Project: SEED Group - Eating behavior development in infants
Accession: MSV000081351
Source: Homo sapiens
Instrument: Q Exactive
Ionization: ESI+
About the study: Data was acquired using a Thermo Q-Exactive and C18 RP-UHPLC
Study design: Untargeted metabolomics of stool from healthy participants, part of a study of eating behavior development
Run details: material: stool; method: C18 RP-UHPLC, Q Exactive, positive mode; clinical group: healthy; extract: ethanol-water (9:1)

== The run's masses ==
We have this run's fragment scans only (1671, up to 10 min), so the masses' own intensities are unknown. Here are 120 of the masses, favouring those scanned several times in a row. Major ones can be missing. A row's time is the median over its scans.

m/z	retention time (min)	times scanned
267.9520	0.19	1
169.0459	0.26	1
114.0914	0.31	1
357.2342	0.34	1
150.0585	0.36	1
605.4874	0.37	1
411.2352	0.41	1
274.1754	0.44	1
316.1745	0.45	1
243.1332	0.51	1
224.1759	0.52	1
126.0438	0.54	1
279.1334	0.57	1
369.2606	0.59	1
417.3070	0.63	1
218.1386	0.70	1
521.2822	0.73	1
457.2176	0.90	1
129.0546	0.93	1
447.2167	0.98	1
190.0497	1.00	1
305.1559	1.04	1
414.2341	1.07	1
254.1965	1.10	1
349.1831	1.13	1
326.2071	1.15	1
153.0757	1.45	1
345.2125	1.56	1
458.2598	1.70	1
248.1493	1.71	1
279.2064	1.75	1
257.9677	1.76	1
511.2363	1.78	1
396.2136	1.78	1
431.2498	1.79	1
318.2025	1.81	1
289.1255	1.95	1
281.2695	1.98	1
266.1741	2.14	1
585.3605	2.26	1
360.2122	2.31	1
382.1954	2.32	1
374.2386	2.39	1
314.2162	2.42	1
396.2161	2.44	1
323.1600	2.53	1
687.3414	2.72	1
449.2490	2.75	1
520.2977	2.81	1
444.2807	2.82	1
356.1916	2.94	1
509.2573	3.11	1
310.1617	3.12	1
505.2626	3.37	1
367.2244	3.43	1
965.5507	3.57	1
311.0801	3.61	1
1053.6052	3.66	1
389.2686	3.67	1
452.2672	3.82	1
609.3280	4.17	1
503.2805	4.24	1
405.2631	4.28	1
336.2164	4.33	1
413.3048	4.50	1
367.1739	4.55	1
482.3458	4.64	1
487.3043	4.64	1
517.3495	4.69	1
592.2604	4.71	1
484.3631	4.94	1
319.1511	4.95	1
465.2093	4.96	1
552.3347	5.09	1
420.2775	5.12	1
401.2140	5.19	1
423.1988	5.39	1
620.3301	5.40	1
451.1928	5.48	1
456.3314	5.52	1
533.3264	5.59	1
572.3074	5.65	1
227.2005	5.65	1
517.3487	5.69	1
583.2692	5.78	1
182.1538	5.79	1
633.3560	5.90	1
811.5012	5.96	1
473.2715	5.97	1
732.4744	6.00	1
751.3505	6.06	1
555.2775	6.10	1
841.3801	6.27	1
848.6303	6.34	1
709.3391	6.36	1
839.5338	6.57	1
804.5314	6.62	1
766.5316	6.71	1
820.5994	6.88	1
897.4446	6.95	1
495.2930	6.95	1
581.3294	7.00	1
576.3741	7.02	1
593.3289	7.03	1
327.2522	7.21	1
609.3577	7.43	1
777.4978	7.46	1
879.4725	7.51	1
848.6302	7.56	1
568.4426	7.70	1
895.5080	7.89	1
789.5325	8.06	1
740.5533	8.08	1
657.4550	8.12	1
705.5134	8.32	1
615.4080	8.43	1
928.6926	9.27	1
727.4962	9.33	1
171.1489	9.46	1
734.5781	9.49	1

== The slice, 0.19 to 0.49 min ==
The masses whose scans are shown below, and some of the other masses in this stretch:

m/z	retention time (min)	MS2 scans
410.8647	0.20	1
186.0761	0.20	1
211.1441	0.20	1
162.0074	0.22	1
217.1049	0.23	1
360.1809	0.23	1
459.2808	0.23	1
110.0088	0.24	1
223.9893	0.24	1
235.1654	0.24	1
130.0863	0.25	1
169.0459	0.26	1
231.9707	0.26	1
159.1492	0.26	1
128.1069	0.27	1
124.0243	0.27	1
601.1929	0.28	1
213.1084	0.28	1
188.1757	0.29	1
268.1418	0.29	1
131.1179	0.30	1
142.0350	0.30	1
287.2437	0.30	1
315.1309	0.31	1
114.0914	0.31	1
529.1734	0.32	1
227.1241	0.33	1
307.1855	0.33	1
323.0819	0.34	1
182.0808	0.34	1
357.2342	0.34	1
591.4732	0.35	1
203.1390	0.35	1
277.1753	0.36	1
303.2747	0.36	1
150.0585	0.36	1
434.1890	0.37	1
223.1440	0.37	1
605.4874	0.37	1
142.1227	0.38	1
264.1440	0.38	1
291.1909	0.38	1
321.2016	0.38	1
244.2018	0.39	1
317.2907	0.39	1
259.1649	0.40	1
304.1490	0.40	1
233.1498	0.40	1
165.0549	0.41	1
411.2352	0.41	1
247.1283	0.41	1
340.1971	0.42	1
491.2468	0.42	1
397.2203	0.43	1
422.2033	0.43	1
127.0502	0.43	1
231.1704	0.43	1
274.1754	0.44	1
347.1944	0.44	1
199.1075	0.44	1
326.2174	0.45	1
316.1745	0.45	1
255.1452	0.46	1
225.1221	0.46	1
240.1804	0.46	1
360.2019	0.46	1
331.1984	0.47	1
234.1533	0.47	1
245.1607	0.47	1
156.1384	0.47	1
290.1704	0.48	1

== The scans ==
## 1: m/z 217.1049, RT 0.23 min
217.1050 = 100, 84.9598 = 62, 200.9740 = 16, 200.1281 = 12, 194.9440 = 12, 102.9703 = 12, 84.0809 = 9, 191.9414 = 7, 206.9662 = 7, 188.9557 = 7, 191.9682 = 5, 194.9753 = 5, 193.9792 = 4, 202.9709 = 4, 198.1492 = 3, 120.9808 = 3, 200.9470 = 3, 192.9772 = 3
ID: Reads as inorganic or metal-containing ion. A better scan would help confirm this.

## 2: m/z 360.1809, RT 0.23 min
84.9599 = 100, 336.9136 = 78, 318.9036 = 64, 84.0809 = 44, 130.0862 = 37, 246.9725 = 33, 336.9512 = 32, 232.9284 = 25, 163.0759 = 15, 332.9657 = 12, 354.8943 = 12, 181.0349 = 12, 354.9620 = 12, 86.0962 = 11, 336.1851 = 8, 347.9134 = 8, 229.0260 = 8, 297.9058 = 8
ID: Low-mass fragments fit 86.0962 C5H12N+, 84.0809 C5H10N+. Often a marker: 84.0809 (lysine or pipecolate immonium); isomers are possible.

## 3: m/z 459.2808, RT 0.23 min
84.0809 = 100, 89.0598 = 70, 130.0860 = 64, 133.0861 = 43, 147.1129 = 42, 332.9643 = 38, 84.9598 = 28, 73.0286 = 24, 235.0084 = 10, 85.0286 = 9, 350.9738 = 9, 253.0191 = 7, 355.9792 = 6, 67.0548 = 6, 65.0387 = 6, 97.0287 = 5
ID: Candidate ion formulas, none certain: C21H39N4O7+ 0.09. Low-mass fragments fit 147.1129 C6H15N2O2+, 97.0287 C5H5O2+, 89.0598 C4H9O2+, 85.0286 C4H5O2+, 84.0809 C5H10N+, 73.0286 C3H5O2+, 67.0548 C5H7+, 65.0387 C5H5+. Often a marker: 89.0598 (polyethylene glycol unit), 84.0809 (lysine or pipecolate immonium); isomers are possible.

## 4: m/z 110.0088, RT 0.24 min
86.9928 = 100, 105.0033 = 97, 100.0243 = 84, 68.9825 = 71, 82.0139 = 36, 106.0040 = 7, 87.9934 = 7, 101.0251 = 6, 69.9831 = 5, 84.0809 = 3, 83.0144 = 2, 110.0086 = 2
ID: Likely magnesium adduct ion: MgC3H4NO2+.

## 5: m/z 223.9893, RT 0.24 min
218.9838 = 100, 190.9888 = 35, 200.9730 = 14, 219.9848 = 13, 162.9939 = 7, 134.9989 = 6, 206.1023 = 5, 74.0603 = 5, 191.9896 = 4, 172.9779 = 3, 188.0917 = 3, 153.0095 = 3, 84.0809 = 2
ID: Reads as metal adduct ion.

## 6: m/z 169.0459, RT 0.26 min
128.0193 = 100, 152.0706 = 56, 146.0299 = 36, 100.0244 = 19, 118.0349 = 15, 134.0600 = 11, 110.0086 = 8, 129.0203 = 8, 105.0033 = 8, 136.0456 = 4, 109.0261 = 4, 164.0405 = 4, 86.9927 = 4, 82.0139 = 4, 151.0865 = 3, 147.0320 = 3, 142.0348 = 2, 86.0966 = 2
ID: Likely magnesium adduct ion: MgC5H9N2O3+. A better scan would help confirm this.

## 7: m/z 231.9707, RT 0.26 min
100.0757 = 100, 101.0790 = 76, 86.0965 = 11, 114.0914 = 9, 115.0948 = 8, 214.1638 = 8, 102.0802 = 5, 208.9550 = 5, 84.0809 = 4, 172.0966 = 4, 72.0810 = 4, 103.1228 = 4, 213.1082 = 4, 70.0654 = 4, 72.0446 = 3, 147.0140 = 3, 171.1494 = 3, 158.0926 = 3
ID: Reads as inorganic or metal-containing ion. A better scan would help confirm this.

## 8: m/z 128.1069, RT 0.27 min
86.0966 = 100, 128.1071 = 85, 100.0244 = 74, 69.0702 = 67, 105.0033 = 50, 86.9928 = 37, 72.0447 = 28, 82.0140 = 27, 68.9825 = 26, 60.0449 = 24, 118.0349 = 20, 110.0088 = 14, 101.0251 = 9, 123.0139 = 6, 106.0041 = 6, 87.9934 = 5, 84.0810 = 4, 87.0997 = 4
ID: Composition C7H14NO+; not identified further. A better scan would help confirm this.

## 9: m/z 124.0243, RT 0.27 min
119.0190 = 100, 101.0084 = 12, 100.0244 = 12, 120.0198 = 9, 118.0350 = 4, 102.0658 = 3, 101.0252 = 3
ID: Likely magnesium adduct ion: MgC4H6NO2+.

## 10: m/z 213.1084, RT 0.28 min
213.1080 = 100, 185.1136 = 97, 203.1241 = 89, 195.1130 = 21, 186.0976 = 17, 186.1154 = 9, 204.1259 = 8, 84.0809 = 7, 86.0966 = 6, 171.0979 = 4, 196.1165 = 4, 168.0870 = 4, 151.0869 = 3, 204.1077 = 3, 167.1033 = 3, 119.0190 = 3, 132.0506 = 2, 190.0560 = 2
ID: Losses from the precursor: HCN to 186.0976, CO to 185.1136.

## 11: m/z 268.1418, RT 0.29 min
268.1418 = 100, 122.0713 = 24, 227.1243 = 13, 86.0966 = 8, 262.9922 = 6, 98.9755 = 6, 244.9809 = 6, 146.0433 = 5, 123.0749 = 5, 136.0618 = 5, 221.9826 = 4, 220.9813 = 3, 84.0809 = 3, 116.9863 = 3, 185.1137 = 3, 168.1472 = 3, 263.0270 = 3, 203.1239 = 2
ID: Tentatively Oxolamine, CCN(CC)CCc1nc(-c2ccccc2)no1 (C14H19N3O, [M+Na]+).

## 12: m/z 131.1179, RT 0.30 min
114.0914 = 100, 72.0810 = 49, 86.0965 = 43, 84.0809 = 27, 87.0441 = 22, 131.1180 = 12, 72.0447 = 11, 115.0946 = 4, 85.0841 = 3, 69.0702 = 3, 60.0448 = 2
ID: [M+H]+, C6H14N2O, CC(=O)NCCCCN, N-acetylputrescine [level 2]. Class: Organic acids and derivatives / Carboximidic acids and derivatives.
Annotated peaks:
  60.0448 = C2H6NO+ loss of C4H9N
  72.0447 = C3H6NO+ loss of C3H9N
  72.0810 = C4H10N+ (piece *CCCCN)
  84.0809 = C5H10N+ loss of CH5NO
  86.0965 = C5H12N+ loss of CH3NO
  114.0914 = C6H12NO+ loss of NH3
  131.1180 = precursor

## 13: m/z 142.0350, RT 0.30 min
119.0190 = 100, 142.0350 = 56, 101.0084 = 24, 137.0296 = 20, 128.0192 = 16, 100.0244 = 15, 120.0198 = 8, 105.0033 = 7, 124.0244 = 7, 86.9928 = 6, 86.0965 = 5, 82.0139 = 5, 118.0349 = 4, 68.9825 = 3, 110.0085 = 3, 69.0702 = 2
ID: Losses from the precursor: C2H2O to 100.0244.

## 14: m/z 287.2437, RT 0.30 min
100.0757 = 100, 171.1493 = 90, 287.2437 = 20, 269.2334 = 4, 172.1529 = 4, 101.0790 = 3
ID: [M+H]+ of C14H30N4O2, probably N1,N12-Diacetylspermine, CC(=O)NCCCNCCCCNCCCNC(C)=O. Class: Carboximidic acids and derivatives.
Candidates for C14H30N4O2 [M+H]+, with the chance of each:
  N1,N12-Diacetylspermine, CC(=O)NCCCNCCCCNCCCNC(C)=O 0.73
  none of these 0.27
Annotated peaks:
  100.0757 = C5H10NO+ (piece *CCCNC(C)=O)
  171.1493 = C9H19N2O+ (piece *CCCCNCCCNC(C)=O)
  269.2334 = C14H29N4O+ loss of H2O
  287.2437 = precursor

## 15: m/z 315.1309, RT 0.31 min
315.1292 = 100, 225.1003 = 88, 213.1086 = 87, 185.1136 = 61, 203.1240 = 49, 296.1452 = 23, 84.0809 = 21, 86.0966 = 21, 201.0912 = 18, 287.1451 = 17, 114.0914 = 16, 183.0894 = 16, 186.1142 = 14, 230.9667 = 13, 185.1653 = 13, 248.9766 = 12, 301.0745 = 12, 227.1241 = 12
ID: Losses from the precursor: C5H8O4 to 183.0894. Low-mass fragments fit 86.0966 C5H12N+, 84.0809 C5H10N+. Often a marker: 86.0966 (leucine or isoleucine immonium), 84.0809 (lysine or pipecolate immonium); isomers are possible.

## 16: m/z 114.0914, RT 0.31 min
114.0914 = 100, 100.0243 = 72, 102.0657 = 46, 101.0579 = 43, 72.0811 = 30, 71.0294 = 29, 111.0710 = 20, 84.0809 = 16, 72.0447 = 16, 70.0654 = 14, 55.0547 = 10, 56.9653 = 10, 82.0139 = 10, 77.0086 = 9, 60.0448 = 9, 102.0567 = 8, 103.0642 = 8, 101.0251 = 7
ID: Appears at about the same time as scan 12, and together they fit one molecule, C6H14N2O, as [M+H]+ there and [M+H-NH3]+ here. That would make the ion C6H12NO+.

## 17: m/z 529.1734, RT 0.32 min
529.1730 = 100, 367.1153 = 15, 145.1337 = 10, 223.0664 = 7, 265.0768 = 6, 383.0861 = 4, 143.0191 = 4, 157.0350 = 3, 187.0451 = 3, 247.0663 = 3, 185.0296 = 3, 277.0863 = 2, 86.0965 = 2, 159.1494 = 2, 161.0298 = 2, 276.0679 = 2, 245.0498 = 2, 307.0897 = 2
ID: Low-mass fragments fit 159.1494 C8H19N2O+, 86.0965 C5H12N+.

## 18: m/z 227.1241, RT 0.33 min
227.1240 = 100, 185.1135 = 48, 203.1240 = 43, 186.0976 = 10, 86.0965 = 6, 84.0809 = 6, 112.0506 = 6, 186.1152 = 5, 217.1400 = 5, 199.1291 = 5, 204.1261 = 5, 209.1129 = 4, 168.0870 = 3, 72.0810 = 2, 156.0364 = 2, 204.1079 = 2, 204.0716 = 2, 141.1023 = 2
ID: Losses from the precursor: CO to 199.1291, C2H2O to 185.1135.

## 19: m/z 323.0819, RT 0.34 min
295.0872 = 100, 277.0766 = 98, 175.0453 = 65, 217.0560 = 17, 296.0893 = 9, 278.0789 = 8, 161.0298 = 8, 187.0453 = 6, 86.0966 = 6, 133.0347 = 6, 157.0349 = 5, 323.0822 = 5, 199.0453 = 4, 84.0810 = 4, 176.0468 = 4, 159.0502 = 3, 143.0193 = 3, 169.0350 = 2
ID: Candidate ion formulas, none certain: C9H15N4O9+ 0.17. Losses from the precursor: CO to 295.0872, CH2O2 to 277.0766. Low-mass fragments fit 86.0966 C5H12N+.

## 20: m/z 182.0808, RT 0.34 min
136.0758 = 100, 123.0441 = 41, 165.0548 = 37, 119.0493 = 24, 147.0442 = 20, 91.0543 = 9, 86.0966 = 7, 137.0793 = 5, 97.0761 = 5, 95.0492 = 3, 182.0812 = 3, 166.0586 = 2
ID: [M+H]+ of Tyrosine (C9H11NO3); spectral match. NC(Cc1ccc(O)cc1)C(=O)O. (Organic acids and derivatives / Carboxylic acids and derivatives).
Annotated peaks:
  91.0543 = C7H7+ loss of C2H5NO3
  95.0492 = C6H7O+ loss of C3H5NO2
  119.0493 = C8H7O+ loss of CH5NO2
  123.0441 = C7H7O2+ loss of C2H5NO
  136.0758 = C8H10NO+ loss of CH2O2
  147.0442 = C9H7O2+ loss of H2O + NH3
  165.0548 = C9H9O3+ loss of NH3
  182.0812 = precursor

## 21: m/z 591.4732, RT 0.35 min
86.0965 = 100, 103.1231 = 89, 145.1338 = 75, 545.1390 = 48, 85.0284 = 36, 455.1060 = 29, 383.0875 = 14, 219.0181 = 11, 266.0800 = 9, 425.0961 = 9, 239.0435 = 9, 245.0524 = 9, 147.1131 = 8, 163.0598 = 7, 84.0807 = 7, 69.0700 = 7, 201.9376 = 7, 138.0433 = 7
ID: Ion formula probably C35H63N2O5+.
Annotated peaks:
  69.0700 = C5H9+
  84.0807 = C5H10N+
  85.0284 = C4H5O2+
  86.0965 = C5H12N+
  103.1231 = C5H15N2+
  145.1338 = C7H17N2O+
  147.1131 = C6H15N2O2+
  163.0598 = C6H11O5+

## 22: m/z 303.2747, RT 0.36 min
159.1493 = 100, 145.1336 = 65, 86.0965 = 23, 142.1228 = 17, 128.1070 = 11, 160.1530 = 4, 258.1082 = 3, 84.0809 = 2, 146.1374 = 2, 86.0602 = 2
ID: Candidate ion formulas, none certain: C15H35N4O2+ 0.48. Low-mass fragments fit 86.0965 C5H12N+.

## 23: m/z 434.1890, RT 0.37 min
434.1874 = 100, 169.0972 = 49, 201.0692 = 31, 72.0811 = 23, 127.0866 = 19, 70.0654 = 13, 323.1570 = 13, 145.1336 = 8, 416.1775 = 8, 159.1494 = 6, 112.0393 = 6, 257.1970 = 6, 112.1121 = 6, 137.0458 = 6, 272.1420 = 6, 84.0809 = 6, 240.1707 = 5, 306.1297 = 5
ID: C17H32N5O4S2+; most likely C17H31N5O4S2 as [M+H]+. No structure assigned. Class: Carboxylic acids and derivatives.
Annotated peaks:
  70.0654 = C4H8N+
  72.0811 = C4H10N+
  84.0809 = C5H10N+
  112.0393 = C5H6NO2+
  112.1121 = C7H14N+
  127.0866 = C6H11N2O+
  145.1336 = C7H17N2O+
  159.1494 = C8H19N2O+
  169.0972 = C8H13N2O2+
  240.1707 = C12H22N3O2+ loss of C5H10N2O2S2
  257.1970 = C12H25N4O2+ loss of C5H7NO2S2
  272.1420 = C12H22N3O2S+ loss of C5H10N2O2S
  306.1297 = C12H24N3O2S2+ loss of C5H8N2O2
  323.1570 = C12H27N4O2S2+ loss of C5H5NO2
  416.1775 = C17H30N5O3S2+ loss of H2O
  434.1874 = precursor

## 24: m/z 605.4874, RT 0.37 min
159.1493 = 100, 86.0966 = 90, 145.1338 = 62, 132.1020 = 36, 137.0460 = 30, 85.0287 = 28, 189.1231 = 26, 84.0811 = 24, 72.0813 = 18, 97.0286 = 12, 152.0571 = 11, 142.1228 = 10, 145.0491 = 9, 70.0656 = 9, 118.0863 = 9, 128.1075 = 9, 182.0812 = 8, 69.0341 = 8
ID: Candidate ion formulas, none certain: C36H65N2O5+ 0.31. Low-mass fragments fit 145.1338 C7H17N2O+, 142.1228 C8H16NO+, 128.1075 C7H14NO+, 118.0863 C5H12NO2+, 86.0966 C5H12N+, 85.0287 C4H5O2+, 84.0811 C5H10N+, 72.0813 C4H10N+, 70.0656 C4H8N+, 69.0341 C4H5O+. Often a marker: 86.0966 (leucine or isoleucine immonium), 84.0811 (lysine or pipecolate immonium); isomers are possible.

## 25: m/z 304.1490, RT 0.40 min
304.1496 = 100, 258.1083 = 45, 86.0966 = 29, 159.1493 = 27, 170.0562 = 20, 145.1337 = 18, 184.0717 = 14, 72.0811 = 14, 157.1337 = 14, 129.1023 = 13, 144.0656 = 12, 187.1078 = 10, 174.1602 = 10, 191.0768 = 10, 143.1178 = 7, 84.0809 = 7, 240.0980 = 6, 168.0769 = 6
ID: Candidate ion formulas, none certain: C12H22N3O6+ 0.76. Top candidate: [M+H]+ of C12H21N3O6. Under C12H22N3O6+: peaks explained: 258.1083 C10H16N3O5+, 240.0980 C10H14N3O4+, 187.1078 C8H15N2O3+, 184.0717 C7H10N3O3+, 174.1602 C8H20N3O+, 170.0562 C6H8N3O3+, 168.0769 C7H10N3O2+, 159.1493 C8H19N2O+, 157.1337 C8H17N2O+, 145.1337 C7H17N2O+, 144.0656 C6H10NO3+, 143.1178 C7H15N2O+, 129.1023 C6H13N2O+, 86.0966 C5H12N+, 84.0809 C5H10N+, 72.0811 C4H10N+. Losses from the precursor: C2H6O to 258.1083.

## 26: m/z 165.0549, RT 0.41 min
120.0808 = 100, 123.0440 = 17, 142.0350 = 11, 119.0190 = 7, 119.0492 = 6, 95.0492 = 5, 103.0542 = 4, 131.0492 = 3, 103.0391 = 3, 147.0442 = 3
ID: Comes out with scan 20, and the two masses fit one molecule, C9H11NO3, as [M+H]+ there and [M+H-NH3]+ here. From this scan alone: Losses from the precursor: C2H2O to 123.0440.

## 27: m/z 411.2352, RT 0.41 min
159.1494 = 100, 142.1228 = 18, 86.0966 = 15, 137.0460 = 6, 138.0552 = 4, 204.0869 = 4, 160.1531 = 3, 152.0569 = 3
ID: C17H35N2O9+; most likely C17H34N2O9 as [M+H]+. No structure assigned. A better scan would help confirm this.
Annotated peaks:
  86.0966 = C5H12N+
  142.1228 = C8H16NO+
  159.1494 = C8H19N2O+

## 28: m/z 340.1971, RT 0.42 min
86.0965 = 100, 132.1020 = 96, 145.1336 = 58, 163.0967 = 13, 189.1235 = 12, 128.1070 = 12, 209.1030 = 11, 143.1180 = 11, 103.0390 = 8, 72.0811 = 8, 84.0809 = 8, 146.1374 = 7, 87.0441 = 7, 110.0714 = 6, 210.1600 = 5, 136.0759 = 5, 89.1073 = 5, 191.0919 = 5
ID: Ion formula probably C14H30NO8+.
Annotated peaks:
  72.0811 = C4H10N+
  84.0809 = C5H10N+
  86.0965 = C5H12N+
  87.0441 = C4H7O2+
  103.0390 = C4H7O3+
  128.1070 = C7H14NO+
  132.1020 = C6H14NO2+
  136.0759 = C8H10NO+
  163.0967 = C7H15O4+ loss of C7H15NO4
  191.0919 = C8H15O5+ loss of C6H15NO3
  209.1030 = C8H17O6+ loss of C6H13NO2

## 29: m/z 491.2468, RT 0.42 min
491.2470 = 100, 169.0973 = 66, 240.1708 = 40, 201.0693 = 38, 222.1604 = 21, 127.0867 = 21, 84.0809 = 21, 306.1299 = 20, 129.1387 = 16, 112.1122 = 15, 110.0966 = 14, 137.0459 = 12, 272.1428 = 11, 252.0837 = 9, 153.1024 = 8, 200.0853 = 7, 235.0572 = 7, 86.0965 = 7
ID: Low-mass fragments fit 129.1387 C7H17N2+, 112.1122 C7H14N+, 110.0966 C7H12N+, 86.0965 C5H12N+, 84.0809 C5H10N+. Often a marker: 84.0809 (lysine or pipecolate immonium); isomers are possible.

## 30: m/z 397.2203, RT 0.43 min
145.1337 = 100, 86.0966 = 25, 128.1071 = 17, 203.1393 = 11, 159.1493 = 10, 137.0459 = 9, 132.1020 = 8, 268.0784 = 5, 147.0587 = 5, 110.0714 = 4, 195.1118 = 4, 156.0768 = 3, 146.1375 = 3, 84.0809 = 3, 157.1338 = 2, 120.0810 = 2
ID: Low-mass fragments fit 86.0966 C5H12N+. Often a marker: 86.0966 (leucine or isoleucine immonium); isomers are possible.

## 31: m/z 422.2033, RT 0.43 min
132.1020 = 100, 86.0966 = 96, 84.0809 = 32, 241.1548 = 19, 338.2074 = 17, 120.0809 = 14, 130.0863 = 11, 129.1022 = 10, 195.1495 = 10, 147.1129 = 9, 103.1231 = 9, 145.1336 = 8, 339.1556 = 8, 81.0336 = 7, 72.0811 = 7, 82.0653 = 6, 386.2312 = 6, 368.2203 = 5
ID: Candidate ion formulas, none certain: C19H28N5O6+ 0.11. Low-mass fragments fit 147.1129 C6H15N2O2+, 120.0809 C8H10N+, 103.1231 C5H15N2+, 86.0966 C5H12N+, 84.0809 C5H10N+, 82.0653 C5H8N+, 72.0811 C4H10N+. Often a marker: 86.0966 (leucine or isoleucine immonium), 84.0809 (lysine or pipecolate immonium); isomers are possible.

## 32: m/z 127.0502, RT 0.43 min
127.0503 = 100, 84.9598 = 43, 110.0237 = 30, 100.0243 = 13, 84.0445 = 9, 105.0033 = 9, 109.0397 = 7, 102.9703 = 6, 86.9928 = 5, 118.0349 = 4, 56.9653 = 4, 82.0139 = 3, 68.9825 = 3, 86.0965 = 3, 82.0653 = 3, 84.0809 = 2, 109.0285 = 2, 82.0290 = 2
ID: [M+H]+ of C5H6N2O2, probably Thymine, Cc1cnc(O)nc1O.

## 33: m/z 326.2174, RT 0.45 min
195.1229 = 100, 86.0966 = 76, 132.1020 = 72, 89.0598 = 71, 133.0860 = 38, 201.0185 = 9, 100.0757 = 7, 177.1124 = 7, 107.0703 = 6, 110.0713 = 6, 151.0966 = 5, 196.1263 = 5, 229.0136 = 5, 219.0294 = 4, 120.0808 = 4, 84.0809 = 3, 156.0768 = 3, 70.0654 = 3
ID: Ion formula probably C14H32NO7+. Another ion of the same compound would help confirm this.
Annotated peaks:
  86.0966 = C5H12N+
  89.0598 = C4H9O2+
  100.0757 = C5H10NO+
  107.0703 = C4H11O3+
  132.1020 = C6H14NO2+ loss of C8H18O5
  151.0966 = C6H15O4+ loss of C8H17NO3
  177.1124 = C8H17O4+ loss of C6H15NO3
  195.1229 = C8H19O5+ loss of C6H13NO2

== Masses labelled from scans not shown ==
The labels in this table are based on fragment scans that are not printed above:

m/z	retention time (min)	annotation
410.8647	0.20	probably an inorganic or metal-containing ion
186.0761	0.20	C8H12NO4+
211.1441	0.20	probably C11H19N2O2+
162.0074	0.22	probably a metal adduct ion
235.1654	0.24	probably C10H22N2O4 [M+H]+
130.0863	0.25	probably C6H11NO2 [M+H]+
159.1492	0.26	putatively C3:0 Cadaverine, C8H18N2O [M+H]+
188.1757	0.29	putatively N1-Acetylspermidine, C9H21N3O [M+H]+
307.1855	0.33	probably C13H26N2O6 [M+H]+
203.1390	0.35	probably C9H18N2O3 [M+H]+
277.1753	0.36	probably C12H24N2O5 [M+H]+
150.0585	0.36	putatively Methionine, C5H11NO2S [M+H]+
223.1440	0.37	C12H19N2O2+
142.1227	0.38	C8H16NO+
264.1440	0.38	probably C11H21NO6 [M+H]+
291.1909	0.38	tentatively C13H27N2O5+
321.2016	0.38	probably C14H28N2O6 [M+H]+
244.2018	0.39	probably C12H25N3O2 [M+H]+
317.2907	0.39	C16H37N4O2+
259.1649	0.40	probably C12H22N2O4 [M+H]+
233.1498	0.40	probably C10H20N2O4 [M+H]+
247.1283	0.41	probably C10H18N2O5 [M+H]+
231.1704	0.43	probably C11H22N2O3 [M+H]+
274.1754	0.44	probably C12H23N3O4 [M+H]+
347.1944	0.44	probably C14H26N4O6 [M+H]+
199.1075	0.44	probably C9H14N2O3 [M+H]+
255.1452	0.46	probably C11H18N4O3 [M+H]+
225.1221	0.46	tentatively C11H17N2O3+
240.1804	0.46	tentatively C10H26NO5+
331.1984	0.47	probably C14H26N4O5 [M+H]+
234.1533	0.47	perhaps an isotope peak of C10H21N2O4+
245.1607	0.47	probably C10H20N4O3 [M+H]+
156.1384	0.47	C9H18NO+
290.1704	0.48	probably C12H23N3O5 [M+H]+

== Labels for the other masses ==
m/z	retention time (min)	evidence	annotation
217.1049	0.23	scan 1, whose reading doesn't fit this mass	no label
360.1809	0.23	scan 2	no label
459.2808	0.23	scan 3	no label
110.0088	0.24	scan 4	probably a magnesium adduct ion
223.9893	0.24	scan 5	probably a metal adduct ion
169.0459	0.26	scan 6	probably a magnesium adduct ion
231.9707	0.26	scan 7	probably an inorganic or metal-containing ion
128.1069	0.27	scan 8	probably C7H14NO+
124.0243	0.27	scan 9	probably a magnesium adduct ion
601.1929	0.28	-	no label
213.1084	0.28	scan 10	no label
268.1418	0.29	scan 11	tentatively Oxolamine, C14H19N3O [M+Na]+
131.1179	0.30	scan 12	putatively N-acetylputrescine, C6H14N2O [M+H]+
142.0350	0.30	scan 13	no label
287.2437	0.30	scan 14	likely N1,N12-Diacetylspermine, C14H30N4O2 [M+H]+
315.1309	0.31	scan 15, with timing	probably [M+K]+ of the molecule that gives 277.1753 (C12H24N2O5)
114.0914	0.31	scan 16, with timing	probably [M+H-NH3]+ of the molecule that gives 131.1179 (putatively N-acetylputrescine)
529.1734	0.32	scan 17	no label
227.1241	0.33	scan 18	no label
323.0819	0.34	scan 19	no label
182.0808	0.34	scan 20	putatively Tyrosine, C9H11NO3 [M+H]+
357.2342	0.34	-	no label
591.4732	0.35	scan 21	tentatively C35H63N2O5+
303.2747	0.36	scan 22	no label
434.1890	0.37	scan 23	probably C17H31N5O4S2 [M+H]+
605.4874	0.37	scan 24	no label
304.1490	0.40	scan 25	no label
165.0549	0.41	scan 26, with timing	probably [M+H-NH3]+ of the molecule that gives 182.0808 (putatively Tyrosine)
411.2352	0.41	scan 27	probably C17H34N2O9 [M+H]+
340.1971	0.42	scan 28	tentatively C14H30NO8+
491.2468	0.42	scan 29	no label
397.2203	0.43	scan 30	no label
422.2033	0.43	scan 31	no label
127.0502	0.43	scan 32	likely Thymine, C5H6N2O2 [M+H]+
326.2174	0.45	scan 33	tentatively C14H32NO7+
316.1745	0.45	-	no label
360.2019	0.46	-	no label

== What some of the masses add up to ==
- At 0.30 min, 2 masses probably come from one molecule, putatively N-acetylputrescine (C6H14N2O): 131.1179 [M+H]+ and 114.0914 [M+H-NH3]+.
- At 0.34 min, 2 masses probably come from one molecule, putatively Tyrosine (C9H11NO3): 182.0808 [M+H]+ and 165.0549 [M+H-NH3]+.
- At 0.36 min, 2 masses probably come from one molecule, C12H24N2O5: 277.1753 [M+H]+ and 315.1309 [M+K]+.